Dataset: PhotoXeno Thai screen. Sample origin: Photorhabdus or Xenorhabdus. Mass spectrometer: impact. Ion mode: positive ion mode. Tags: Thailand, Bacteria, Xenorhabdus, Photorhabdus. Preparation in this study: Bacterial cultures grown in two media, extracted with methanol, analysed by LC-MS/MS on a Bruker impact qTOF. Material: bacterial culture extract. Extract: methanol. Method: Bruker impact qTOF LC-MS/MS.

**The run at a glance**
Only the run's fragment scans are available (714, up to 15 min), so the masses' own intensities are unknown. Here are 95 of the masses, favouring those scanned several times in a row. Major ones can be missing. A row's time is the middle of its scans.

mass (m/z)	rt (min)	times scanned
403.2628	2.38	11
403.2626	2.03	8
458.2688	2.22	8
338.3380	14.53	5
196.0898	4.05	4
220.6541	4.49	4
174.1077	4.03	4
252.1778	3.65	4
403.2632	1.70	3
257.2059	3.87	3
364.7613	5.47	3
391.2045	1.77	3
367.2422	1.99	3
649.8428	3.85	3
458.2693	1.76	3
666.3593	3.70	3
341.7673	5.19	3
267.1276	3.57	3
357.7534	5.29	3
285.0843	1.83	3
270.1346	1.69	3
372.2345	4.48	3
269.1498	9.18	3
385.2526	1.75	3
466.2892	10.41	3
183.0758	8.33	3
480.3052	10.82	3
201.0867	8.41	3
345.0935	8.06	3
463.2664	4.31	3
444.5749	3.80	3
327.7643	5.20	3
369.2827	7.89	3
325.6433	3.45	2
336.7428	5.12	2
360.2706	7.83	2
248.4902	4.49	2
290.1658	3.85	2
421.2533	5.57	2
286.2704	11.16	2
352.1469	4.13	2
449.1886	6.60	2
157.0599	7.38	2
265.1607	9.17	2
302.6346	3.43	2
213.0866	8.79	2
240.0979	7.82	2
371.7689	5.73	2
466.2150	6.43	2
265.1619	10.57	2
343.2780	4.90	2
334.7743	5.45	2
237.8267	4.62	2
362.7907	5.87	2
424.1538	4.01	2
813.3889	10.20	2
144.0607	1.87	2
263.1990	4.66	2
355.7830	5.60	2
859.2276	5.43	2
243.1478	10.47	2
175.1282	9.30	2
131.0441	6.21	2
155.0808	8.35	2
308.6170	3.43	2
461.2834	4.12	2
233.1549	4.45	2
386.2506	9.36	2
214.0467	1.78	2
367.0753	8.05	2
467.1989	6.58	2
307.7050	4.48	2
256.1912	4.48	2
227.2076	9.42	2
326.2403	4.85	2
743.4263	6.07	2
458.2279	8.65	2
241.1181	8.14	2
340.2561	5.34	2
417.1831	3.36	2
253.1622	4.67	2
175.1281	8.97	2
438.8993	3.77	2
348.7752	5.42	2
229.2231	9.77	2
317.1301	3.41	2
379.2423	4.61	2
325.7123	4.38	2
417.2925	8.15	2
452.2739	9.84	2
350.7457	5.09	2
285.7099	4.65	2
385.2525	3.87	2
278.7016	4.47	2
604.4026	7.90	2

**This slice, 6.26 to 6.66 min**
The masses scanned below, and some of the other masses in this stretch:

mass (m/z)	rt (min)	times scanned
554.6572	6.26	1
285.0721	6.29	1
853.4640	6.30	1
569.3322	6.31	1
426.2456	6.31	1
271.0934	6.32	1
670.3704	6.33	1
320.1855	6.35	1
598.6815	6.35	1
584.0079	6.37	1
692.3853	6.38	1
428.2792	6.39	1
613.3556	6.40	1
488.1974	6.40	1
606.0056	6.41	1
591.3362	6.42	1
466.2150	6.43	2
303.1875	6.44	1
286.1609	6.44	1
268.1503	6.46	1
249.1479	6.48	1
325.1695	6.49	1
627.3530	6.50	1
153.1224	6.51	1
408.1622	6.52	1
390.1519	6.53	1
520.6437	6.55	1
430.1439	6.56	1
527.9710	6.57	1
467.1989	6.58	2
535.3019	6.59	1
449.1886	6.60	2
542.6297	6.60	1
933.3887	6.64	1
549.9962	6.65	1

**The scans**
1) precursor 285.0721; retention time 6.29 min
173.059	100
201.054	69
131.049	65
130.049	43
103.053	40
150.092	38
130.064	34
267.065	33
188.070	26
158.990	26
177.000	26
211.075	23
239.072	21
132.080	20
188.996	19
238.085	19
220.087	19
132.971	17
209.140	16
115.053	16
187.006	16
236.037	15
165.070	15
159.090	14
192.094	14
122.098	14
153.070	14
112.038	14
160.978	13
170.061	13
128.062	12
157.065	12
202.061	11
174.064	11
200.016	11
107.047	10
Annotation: Ion formula probably C16H13O5+. Confidence 0.59.
Fragment ions: m/z 103.053 C8H7+ | m/z 107.047 C7H7O+ | m/z 115.053 C9H7+ | m/z 131.049 C9H7O+ | m/z 153.070 C12H9+ | m/z 157.065 C11H9O+ | m/z 165.070 C13H9+ | m/z 173.059 C11H9O2+ | m/z 201.054 C12H9O3+ | m/z 211.075 C14H11O2+ | m/z 239.072 C15H11O3+ | m/z 267.065 C16H11O4+

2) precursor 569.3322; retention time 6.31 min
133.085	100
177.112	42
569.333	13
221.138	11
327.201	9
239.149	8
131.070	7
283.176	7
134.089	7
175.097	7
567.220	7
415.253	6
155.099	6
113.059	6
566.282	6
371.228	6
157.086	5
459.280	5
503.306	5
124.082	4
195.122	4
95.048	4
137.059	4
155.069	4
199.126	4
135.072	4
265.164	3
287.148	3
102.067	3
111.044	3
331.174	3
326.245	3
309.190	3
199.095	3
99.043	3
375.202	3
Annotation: Ion formula probably C31H45N4O6+. This ion alone may not settle the call. Confidence 0.59.
Fragment ions: m/z 113.059 C6H9O2+ | m/z 131.070 C6H11O3+ | m/z 157.086 C8H13O3+ | m/z 459.280 C26H39N2O5+ | m/z 503.306 C28H43N2O6+ | m/z 569.333 C31H45N4O6+ (precursor)

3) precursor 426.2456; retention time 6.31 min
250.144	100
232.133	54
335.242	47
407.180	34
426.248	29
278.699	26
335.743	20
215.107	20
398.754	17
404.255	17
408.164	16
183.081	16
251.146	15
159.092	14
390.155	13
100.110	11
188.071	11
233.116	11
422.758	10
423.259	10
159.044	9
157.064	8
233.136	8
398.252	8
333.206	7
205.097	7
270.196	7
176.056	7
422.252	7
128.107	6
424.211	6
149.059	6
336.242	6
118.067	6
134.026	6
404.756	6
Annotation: Small ions: 100.110 C6H14N+. Ranked ion formulas (unconfirmed): C22H36NO7+ 0.14.

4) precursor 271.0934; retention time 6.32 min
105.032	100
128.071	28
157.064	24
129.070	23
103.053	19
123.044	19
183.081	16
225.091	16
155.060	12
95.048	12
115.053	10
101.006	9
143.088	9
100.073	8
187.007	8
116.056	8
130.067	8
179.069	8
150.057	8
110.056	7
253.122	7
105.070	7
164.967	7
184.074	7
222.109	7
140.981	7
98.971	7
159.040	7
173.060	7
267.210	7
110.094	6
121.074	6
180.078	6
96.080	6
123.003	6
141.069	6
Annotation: Ion formula probably C16H15O4+. Confidence 0.59.
Fragment ions: m/z 95.048 C6H7O+ | m/z 103.053 C8H7+ | m/z 105.032 C7H5O+ | m/z 105.070 C8H9+ | m/z 115.053 C9H7+ | m/z 123.044 C7H7O2+ | m/z 129.070 C10H9+ | m/z 141.069 C11H9+ | m/z 157.064 C11H9O+ | m/z 173.060 C11H9O2+ | m/z 179.069 C10H11O3+ | m/z 183.081 C13H11O+ | m/z 225.091 C15H13O2+

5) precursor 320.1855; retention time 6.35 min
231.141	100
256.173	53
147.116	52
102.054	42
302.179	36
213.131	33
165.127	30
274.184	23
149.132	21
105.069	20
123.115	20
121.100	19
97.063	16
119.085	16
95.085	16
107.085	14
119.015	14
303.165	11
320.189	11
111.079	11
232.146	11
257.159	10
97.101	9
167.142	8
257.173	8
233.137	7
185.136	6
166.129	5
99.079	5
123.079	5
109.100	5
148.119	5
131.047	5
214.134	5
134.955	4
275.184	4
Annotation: Likely formula C15H29NO4S ([M+H]+, ion C15H30NO4S+). Confidence 0.81.
Fragment ions: m/z 95.085 C7H11+ | m/z 97.063 C6H9O+ | m/z 97.101 C7H13+ | m/z 99.079 C6H11O+ | m/z 102.054 C4H8NO2+ | m/z 105.069 C8H9+ | m/z 107.085 C8H11+ | m/z 109.100 C8H13+ | m/z 111.079 C7H11O+ | m/z 119.015 C4H7O2S+ | m/z 119.085 C9H11+ | m/z 121.100 C9H13+ | m/z 123.079 C8H11O+ | m/z 123.115 C9H15+ | m/z 131.047 C9H7O+ | m/z 147.116 C11H15+ | m/z 149.132 C11H17+ | m/z 165.127 C11H17O+ | m/z 167.142 C11H19O+ | m/z 185.136 C11H21S+ | m/z 213.131 C12H21OS+ | m/z 231.141 C12H23O2S+ | m/z 256.173 C14H26NOS+ | m/z 257.173 C14H25O4+ | m/z 274.184 C14H28NO2S+ | m/z 302.179 C15H28NO3S+ | m/z 320.189 C15H30NO4S+ (precursor)
Candidates for C15H29NO4S [M+H]+, with the chance of each: NC(CCSCCCCCCCCCCC(=O)O)C(=O)O (in silico), p=11% | NC(CSCCCCCCCCCCCC(=O)O)C(=O)O (in silico), p=4% | not listed, p=85%

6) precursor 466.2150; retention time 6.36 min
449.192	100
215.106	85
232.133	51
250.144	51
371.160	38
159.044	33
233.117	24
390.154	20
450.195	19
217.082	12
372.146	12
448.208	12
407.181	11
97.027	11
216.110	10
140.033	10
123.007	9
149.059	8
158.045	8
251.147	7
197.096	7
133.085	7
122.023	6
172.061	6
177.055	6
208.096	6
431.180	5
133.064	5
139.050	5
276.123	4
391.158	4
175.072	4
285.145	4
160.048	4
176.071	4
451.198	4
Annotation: Tentatively CC(=O)NC1CC(=O)OC1C(O)C(=O)NC(CC(C)C)C1Cc2cccc(O)c2C(=O)O1 or a related isomer (C22H28N2O8, [M+NH4]+). Confidence 0.51.
Fragment ions: m/z 97.027 C5H5O2+ | m/z 122.023 C6H4NO2+ | m/z 133.064 C9H9O+ | m/z 133.085 C6H13O3+ | m/z 139.050 C6H7N2O2+ | m/z 140.033 C6H6NO3+ | m/z 149.059 C9H9O2+ | m/z 158.045 C6H8NO4+ | m/z 159.044 C10H7O2+ | m/z 172.061 C7H10NO4+ | m/z 177.055 C10H9O3+ | m/z 197.096 C14H13O+ | m/z 208.096 C11H14NO3+ | m/z 215.106 C14H15O2+ | m/z 217.082 C8H13N2O5+ | m/z 232.133 C14H18NO2+ | m/z 233.117 C14H17O3+ | m/z 250.144 C14H20NO3+ | m/z 276.123 C15H18NO4+ | m/z 371.160 C20H23N2O5+ | m/z 372.146 C20H22NO6+ | m/z 390.154 C20H24NO7+ | m/z 407.181 C20H27N2O7+ | m/z 431.180 C22H27N2O7+ | m/z 448.208 C22H30N3O7+ | m/z 449.192 C22H29N2O8+
Candidates, with the chance of each: CC(=O)NC1CC(=O)OC1C(O)C(=O)NC(CC(C)C)C1Cc2cccc(O)c2C(=O)O1 as [M+NH4]+, p=38% | CC(=O)NC(CC(N)=O)C(O)C(O)C(=O)NC(CC(C)C)C1Cc2cccc(O)c2C(=O)O1 as [M+H]+, p=14% | not listed, p=48%

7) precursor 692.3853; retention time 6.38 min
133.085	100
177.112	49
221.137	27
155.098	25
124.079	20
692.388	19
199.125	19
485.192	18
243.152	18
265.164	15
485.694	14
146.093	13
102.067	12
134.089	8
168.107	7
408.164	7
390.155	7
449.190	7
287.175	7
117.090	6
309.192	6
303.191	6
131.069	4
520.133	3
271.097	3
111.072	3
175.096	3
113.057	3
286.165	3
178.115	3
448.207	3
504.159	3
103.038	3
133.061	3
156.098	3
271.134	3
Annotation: Ion formula probably C33H58NO14+. This scan alone may not settle the call. Confidence 0.79.
Fragment ions: m/z 117.090 C6H13O2+ | m/z 131.069 C6H11O3+ | m/z 133.085 C6H13O3+ | m/z 177.112 C8H17O4+ | m/z 221.137 C10H21O5+ | m/z 265.164 C12H25O6+ | m/z 287.175 C22H23+ | m/z 303.191 C19H27O3+ | m/z 390.155 C13H28NO12+ | m/z 692.388 C33H58NO14+ (precursor)

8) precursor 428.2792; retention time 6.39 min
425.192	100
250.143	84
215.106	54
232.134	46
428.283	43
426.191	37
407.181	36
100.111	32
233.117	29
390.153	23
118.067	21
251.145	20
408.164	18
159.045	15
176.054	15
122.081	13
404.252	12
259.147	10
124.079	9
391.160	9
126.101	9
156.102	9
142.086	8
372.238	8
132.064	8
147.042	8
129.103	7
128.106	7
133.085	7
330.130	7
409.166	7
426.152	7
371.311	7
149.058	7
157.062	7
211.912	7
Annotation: Small ions: 132.064 C5H10NO3+, 100.111 C6H14N+.

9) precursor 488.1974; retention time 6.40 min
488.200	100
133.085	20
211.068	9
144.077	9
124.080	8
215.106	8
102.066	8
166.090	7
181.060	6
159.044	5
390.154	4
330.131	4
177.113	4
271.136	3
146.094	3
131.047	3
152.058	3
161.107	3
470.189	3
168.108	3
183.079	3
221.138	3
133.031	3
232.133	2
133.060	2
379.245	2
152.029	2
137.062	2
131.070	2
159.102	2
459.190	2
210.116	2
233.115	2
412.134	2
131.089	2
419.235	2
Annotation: Composition C22H31N3NaO8+; not identified further. This ion alone may not settle the call. Confidence 0.94.
Fragment ions: m/z 102.066 C3H8N3O+ | m/z 131.070 C6H11O3+ | m/z 133.085 C6H13O3+ | m/z 159.044 C10H7O2+ | m/z 159.102 C8H15O3+ | m/z 161.107 C10H13N2+ | m/z 183.079 C13H11O+ | m/z 215.106 C14H15O2+ | m/z 221.138 C10H21O5+ | m/z 232.133 C14H18NO2+ | m/z 271.136 C10H23O8+ | m/z 412.134 C20H23NNaO7+ | m/z 470.189 C22H29N3NaO7+ | m/z 488.200 C22H31N3NaO8+ (precursor)

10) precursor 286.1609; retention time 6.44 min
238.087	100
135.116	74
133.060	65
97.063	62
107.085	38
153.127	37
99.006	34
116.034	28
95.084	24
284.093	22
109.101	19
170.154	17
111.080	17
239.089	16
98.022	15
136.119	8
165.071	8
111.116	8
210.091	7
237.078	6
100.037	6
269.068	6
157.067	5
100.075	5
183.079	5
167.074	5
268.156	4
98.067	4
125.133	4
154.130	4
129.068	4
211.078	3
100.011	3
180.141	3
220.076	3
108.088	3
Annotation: Ion formula probably C14H24NO5+. This ion alone may not settle the call. Confidence 0.57.
Fragment ions: m/z 95.084 C7H11+ | m/z 97.063 C6H9O+ | m/z 98.022 C4H4NO2+ | m/z 99.006 C4H3O3+ | m/z 100.037 C4H6NO2+ | m/z 100.075 C5H10NO+ | m/z 107.085 C8H11+ | m/z 109.101 C8H13+ | m/z 111.080 C7H11O+ | m/z 111.116 C8H15+ | m/z 116.034 C4H6NO3+ | m/z 125.133 C9H17+ | m/z 135.116 C10H15+ | m/z 153.127 C10H17O+ | m/z 170.154 C10H20NO+ | m/z 183.079 C13H11O+ | m/z 268.156 C14H22NO4+

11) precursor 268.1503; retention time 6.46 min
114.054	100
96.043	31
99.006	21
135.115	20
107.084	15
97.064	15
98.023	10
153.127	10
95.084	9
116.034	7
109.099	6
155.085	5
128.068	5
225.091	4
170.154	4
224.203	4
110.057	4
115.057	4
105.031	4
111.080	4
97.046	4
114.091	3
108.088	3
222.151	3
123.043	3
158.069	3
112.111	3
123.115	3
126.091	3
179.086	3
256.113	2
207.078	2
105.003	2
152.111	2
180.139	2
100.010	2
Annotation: Ranked ion formulas (unconfirmed): C14H22NO4+ 0.26.

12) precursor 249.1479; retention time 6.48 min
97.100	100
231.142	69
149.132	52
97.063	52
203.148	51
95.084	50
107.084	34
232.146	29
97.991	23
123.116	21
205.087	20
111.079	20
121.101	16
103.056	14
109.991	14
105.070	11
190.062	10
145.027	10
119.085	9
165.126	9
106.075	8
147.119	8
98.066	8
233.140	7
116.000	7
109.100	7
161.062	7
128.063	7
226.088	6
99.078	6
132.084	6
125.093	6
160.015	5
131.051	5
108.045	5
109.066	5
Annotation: Composition C15H21O3+; not identified further. Confidence 1.00.
Fragment ions: m/z 95.084 C7H11+ | m/z 97.063 C6H9O+ | m/z 97.100 C7H13+ | m/z 105.070 C8H9+ | m/z 107.084 C8H11+ | m/z 109.100 C8H13+ | m/z 111.079 C7H11O+ | m/z 119.085 C9H11+ | m/z 121.101 C9H13+ | m/z 123.116 C9H15+ | m/z 149.132 C11H17+ | m/z 165.126 C11H17O+ | m/z 205.087 C12H13O3+

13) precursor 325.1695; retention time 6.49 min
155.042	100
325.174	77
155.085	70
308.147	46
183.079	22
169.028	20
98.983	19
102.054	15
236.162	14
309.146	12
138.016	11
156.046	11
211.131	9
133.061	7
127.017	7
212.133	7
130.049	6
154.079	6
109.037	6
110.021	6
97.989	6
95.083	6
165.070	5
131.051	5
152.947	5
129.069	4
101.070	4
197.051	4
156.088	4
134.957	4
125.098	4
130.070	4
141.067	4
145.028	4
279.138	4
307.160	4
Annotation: Likely formula C14H26N2O5 ([M+Na]+, ion C14H26N2NaO5+). Confidence 0.90.
Fragment ions: m/z 101.070 C4H9N2O+ | m/z 102.054 C4H8NO2+ | m/z 110.021 C3H5NNaO2+ | m/z 129.069 C10H9+ | m/z 130.049 C5H8NO3+ | m/z 138.016 C4H5NNaO3+ | m/z 155.042 C4H8N2NaO3+ | m/z 155.085 C12H11+ | m/z 165.070 C13H9+ | m/z 183.079 C13H11O+ | m/z 197.051 C6H10N2NaO4+ | m/z 308.147 C14H23NNaO5+ | m/z 325.174 C14H26N2NaO5+ (precursor)
Candidates for C14H26N2O5 [M+Na]+, with the chance of each: 3-hydroxydecanoyl asparagine, CCCCCCCC(O)CC(=O)NC(CC(N)=O)C(=O)O (in silico), p=15% | not listed, p=85%

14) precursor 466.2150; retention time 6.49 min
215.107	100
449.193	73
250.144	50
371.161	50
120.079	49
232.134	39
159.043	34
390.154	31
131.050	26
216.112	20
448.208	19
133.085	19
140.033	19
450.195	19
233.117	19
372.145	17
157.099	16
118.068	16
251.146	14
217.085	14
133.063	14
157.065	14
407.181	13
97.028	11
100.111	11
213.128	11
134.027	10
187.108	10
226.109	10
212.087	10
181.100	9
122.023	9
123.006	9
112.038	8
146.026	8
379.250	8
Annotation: Likely formula C22H28N2O8 ([M+NH4]+, ion C22H32N3O8+). Confidence 0.80.
Fragment ions: m/z 97.028 C5H5O2+ | m/z 100.111 C6H14N+ | m/z 112.038 C5H6NO2+ | m/z 120.079 C8H10N+ | m/z 122.023 C6H4NO2+ | m/z 131.050 C9H7O+ | m/z 133.063 C9H9O+ | m/z 133.085 C6H13O3+ | m/z 140.033 C6H6NO3+ | m/z 157.065 C11H9O+ | m/z 157.099 C12H13+ | m/z 159.043 C10H7O2+ | m/z 181.100 C14H13+ | m/z 187.108 C8H15N2O3+ | m/z 212.087 C5H14N3O6+ | m/z 213.128 C15H17O+ | m/z 215.107 C14H15O2+ | m/z 217.085 C13H13O3+ | m/z 232.134 C14H18NO2+ | m/z 233.117 C14H17O3+ | m/z 250.144 C14H20NO3+ | m/z 371.161 C20H23N2O5+ | m/z 372.145 C20H22NO6+ | m/z 390.154 C20H24NO7+ | m/z 407.181 C20H27N2O7+ | m/z 448.208 C22H30N3O7+ | m/z 449.193 C22H29N2O8+
Candidates, with the chance of each: CC(=O)NC1CC(=O)OC1C(O)C(=O)NC(CC(C)C)C1Cc2cccc(O)c2C(=O)O1 as [M+NH4]+, p=38% | CC(=O)NC(CC(N)=O)C(O)C(O)C(=O)NC(CC(C)C)C1Cc2cccc(O)c2C(=O)O1 as [M+H]+, p=14% | not listed, p=48%

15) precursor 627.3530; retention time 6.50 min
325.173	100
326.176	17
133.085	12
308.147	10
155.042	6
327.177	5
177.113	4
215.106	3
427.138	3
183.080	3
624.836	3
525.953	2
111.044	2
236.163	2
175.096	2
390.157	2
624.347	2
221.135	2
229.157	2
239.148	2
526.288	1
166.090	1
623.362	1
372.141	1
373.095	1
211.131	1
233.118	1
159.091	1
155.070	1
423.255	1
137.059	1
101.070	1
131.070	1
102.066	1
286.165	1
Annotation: Appears at about the same time as scan 13, and together they fit one molecule, C14H26N2O5, as [M+Na]+ there and [2M+Na]+ here. So this ion is probably C28H52N4NaO10+.
Fragment ions: m/z 133.085 C6H13O3+

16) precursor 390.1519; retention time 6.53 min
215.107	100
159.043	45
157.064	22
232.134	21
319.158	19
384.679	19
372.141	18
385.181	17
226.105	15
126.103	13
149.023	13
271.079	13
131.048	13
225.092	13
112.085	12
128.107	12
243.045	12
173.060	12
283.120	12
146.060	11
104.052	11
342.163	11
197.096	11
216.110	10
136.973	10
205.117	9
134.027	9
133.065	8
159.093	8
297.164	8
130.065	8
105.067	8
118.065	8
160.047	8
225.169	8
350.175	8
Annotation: [M+H]+ of C20H23NO7; best candidate, uncertain: AI-77-F, CC(C)CC(NC(=O)C(O)C1C=CC(=O)O1)C1Cc2cccc(O)c2C(=O)O1. Confidence 0.65.
Fragment ions: m/z 105.067 C8H9+ | m/z 118.065 C8H8N+ | m/z 128.107 C7H14NO+ | m/z 130.065 C9H8N+ | m/z 131.048 C9H7O+ | m/z 133.065 C9H9O+ | m/z 146.060 C9H8NO+ | m/z 149.023 C8H5O3+ | m/z 157.064 C11H9O+ | m/z 159.043 C10H7O2+ | m/z 173.060 C11H9O2+ | m/z 197.096 C14H13O+ | m/z 215.107 C14H15O2+ | m/z 225.092 C15H13O2+ | m/z 226.105 C11H16NO4+ | m/z 232.134 C14H18NO2+ | m/z 271.079 C12H15O7+ | m/z 372.141 C20H22NO6+
Candidates for C20H23NO7 [M+H]+, with the chance of each: AI-77-F, CC(C)CC(NC(=O)C(O)C1C=CC(=O)O1)C1Cc2cccc(O)c2C(=O)O1, p=65% | not listed, p=35%

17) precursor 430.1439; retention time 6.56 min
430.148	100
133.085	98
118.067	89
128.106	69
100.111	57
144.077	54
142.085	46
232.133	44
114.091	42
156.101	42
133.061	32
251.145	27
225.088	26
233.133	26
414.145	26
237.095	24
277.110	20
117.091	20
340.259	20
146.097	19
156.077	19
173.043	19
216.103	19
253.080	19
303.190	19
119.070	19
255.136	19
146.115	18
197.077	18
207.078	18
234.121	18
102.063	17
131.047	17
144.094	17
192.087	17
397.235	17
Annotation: Likely formula C20H25NO8 ([M+Na]+, ion C20H25NNaO8+). This ion alone may not settle the call. Confidence 0.87.
Fragment ions: m/z 100.111 C6H14N+ | m/z 114.091 C6H12NO+ | m/z 117.091 C6H13O2+ | m/z 128.106 C7H14NO+ | m/z 133.061 C7H10NaO+ | m/z 133.085 C6H13O3+ | m/z 142.085 C7H12NO2+ | m/z 144.077 C8H11NNa+ | m/z 146.097 C10H12N+ | m/z 146.115 C7H16NO2+ | m/z 156.077 C9H11NNa+ | m/z 156.101 C8H14NO2+ | m/z 192.087 C7H14NO5+ | m/z 197.077 C8H14NaO4+ | m/z 216.103 C13H14NO2+ | m/z 232.133 C14H18NO2+ | m/z 233.133 C18H17+ | m/z 237.095 C9H17O7+ | m/z 253.080 C14H14NaO3+ | m/z 430.148 C20H25NNaO8+ (precursor)

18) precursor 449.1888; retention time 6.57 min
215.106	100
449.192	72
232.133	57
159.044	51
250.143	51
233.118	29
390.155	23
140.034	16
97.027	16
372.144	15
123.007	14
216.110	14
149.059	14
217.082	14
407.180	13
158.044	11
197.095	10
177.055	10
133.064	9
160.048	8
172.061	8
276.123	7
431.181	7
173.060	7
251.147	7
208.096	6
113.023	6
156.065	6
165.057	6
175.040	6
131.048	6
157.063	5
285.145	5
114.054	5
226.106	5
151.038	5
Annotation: Tentatively CC(=O)NC1CC(=O)OC1C(O)C(=O)NC(CC(C)C)C1Cc2cccc(O)c2C(=O)O1 or a related isomer (C22H28N2O8, [M+H]+). Confidence 0.52.
Fragment ions: m/z 97.027 C5H5O2+ | m/z 113.023 C5H5O3+ | m/z 114.054 C5H8NO2+ | m/z 131.048 C9H7O+ | m/z 133.064 C9H9O+ | m/z 140.034 C6H6NO3+ | m/z 149.059 C9H9O2+ | m/z 151.038 C8H7O3+ | m/z 156.065 C7H10NO3+ | m/z 157.063 C11H9O+ | m/z 158.044 C6H8NO4+ | m/z 159.044 C10H7O2+ | m/z 172.061 C7H10NO4+ | m/z 173.060 C11H9O2+ | m/z 177.055 C10H9O3+ | m/z 197.095 C14H13O+ | m/z 208.096 C11H14NO3+ | m/z 215.106 C14H15O2+ | m/z 217.082 C8H13N2O5+ | m/z 226.106 C11H16NO4+ | m/z 232.133 C14H18NO2+ | m/z 250.143 C14H20NO3+ | m/z 276.123 C15H18NO4+ | m/z 372.144 C20H22NO6+ | m/z 390.155 C20H24NO7+ | m/z 407.180 C20H27N2O7+ | m/z 431.181 C22H27N2O7+ | m/z 449.192 C22H29N2O8+ (precursor)
Candidates for C22H28N2O8 [M+H]+, with the chance of each: CC(=O)NC1CC(=O)OC1C(O)C(=O)NC(CC(C)C)C1Cc2cccc(O)c2C(=O)O1, p=42% | not listed, p=58%

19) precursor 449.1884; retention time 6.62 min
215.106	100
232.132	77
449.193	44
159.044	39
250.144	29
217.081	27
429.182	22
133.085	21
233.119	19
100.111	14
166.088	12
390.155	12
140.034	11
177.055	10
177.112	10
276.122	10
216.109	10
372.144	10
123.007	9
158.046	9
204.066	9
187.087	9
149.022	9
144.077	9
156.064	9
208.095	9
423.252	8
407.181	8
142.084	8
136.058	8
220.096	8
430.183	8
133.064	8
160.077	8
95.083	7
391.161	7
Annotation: Ion formula probably C22H29N2O8+. Confidence 0.58.
Fragment ions: m/z 95.083 C7H11+ | m/z 100.111 C6H14N+ | m/z 133.064 C9H9O+ | m/z 133.085 C6H13O3+ | m/z 136.058 C4H10NO4+ | m/z 140.034 C6H6NO3+ | m/z 142.084 C7H12NO2+ | m/z 149.022 C8H5O3+ | m/z 156.064 C7H10NO3+ | m/z 159.044 C10H7O2+ | m/z 177.055 C10H9O3+ | m/z 177.112 C8H17O4+ | m/z 187.087 C11H11N2O+ | m/z 204.066 C11H10NO3+ | m/z 208.095 C11H14NO3+ | m/z 215.106 C14H15O2+ | m/z 217.081 C8H13N2O5+ | m/z 220.096 C12H14NO3+ | m/z 232.132 C14H18NO2+ | m/z 250.144 C14H20NO3+ | m/z 276.122 C15H18NO4+ | m/z 372.144 C20H22NO6+ | m/z 390.155 C20H24NO7+ | m/z 407.181 C20H27N2O7+ | m/z 449.193 C22H29N2O8+ (precursor)
Candidates for C22H28N2O8 [M+H]+, with the chance of each: CC(=O)NC1CC(=O)OC1C(O)C(=O)NC(CC(C)C)C1Cc2cccc(O)c2C(=O)O1, p=38% | not listed, p=62%

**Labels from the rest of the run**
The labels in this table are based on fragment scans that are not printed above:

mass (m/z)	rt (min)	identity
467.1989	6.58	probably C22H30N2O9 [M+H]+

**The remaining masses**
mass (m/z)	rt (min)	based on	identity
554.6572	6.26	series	probably an ethoxylated polymer, one of a series 44.026 Da apart in neutral mass
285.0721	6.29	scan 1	tentatively C16H13O5+
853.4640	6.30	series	probably an ethoxylated polymer, one of a series 44.026 Da apart in neutral mass
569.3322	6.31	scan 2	tentatively C31H45N4O6+
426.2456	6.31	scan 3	no label
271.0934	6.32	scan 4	tentatively C16H15O4+
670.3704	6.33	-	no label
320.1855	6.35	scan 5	probably C15H29NO4S [M+H]+
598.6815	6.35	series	probably an ethoxylated polymer, one of a series 44.026 Da apart in neutral mass
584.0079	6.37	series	probably an ethoxylated polymer, one of a series 44.026 Da apart in neutral mass
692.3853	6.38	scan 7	tentatively C33H58NO14+
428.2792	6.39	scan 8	no label
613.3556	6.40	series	probably an ethoxylated polymer, one of a series 44.026 Da apart in neutral mass
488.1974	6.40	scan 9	probably C22H31N3NaO8+
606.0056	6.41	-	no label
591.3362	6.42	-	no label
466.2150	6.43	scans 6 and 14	tentatively CC(=O)NC1CC(=O)OC1C(O)C(=O)NC(CC(C)C)C1Cc2cccc(O)c2C(=O)O1 or an isomer, C22H28N2O8 [M+NH4]+
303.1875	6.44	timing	probably [M+H]+ of the molecule that gives 325.1695 (C14H26N2O5)
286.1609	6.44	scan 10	tentatively C14H24NO5+
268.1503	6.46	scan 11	no label
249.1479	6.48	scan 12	C15H21O3+
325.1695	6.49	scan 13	probably C14H26N2O5 [M+Na]+
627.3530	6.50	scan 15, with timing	probably [2M+Na]+ of the molecule that gives 325.1695 (C14H26N2O5)
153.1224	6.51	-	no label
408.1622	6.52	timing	probably [M+H]+ of the molecule that gives 430.1439 (C20H25NO8)
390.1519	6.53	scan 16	tentatively AI-77-F, C20H23NO7 [M+H]+
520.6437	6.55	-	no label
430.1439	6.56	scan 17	probably C20H25NO8 [M+Na]+
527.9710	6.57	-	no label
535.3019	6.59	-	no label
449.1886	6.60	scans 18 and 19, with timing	tentatively CC(=O)NC1CC(=O)OC1C(O)C(=O)NC(CC(C)C)C1Cc2cccc(O)c2C(=O)O1 or an isomer, C22H28N2O8 [M+H]+, though it may just be [M+H-H2O]+ of the molecule that gives 467.1989 (C22H30N2O9)
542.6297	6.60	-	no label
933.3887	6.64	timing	probably [2M+H]+ of the molecule that gives 467.1989 (C22H30N2O9)
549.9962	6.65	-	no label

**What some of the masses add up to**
- At 6.49 min, 3 masses probably come from one molecule, C14H26N2O5: 325.1695 [M+Na]+, 303.1875 [M+H]+ and 627.3530 [2M+Na]+.
- At 6.56 min, 2 masses probably come from one molecule, C20H25NO8: 430.1439 [M+Na]+ and 408.1622 [M+H]+.
- At 6.58 min, 2 masses probably come from one molecule, C22H30N2O9: 467.1989 [M+H]+ and 933.3887 [2M+H]+.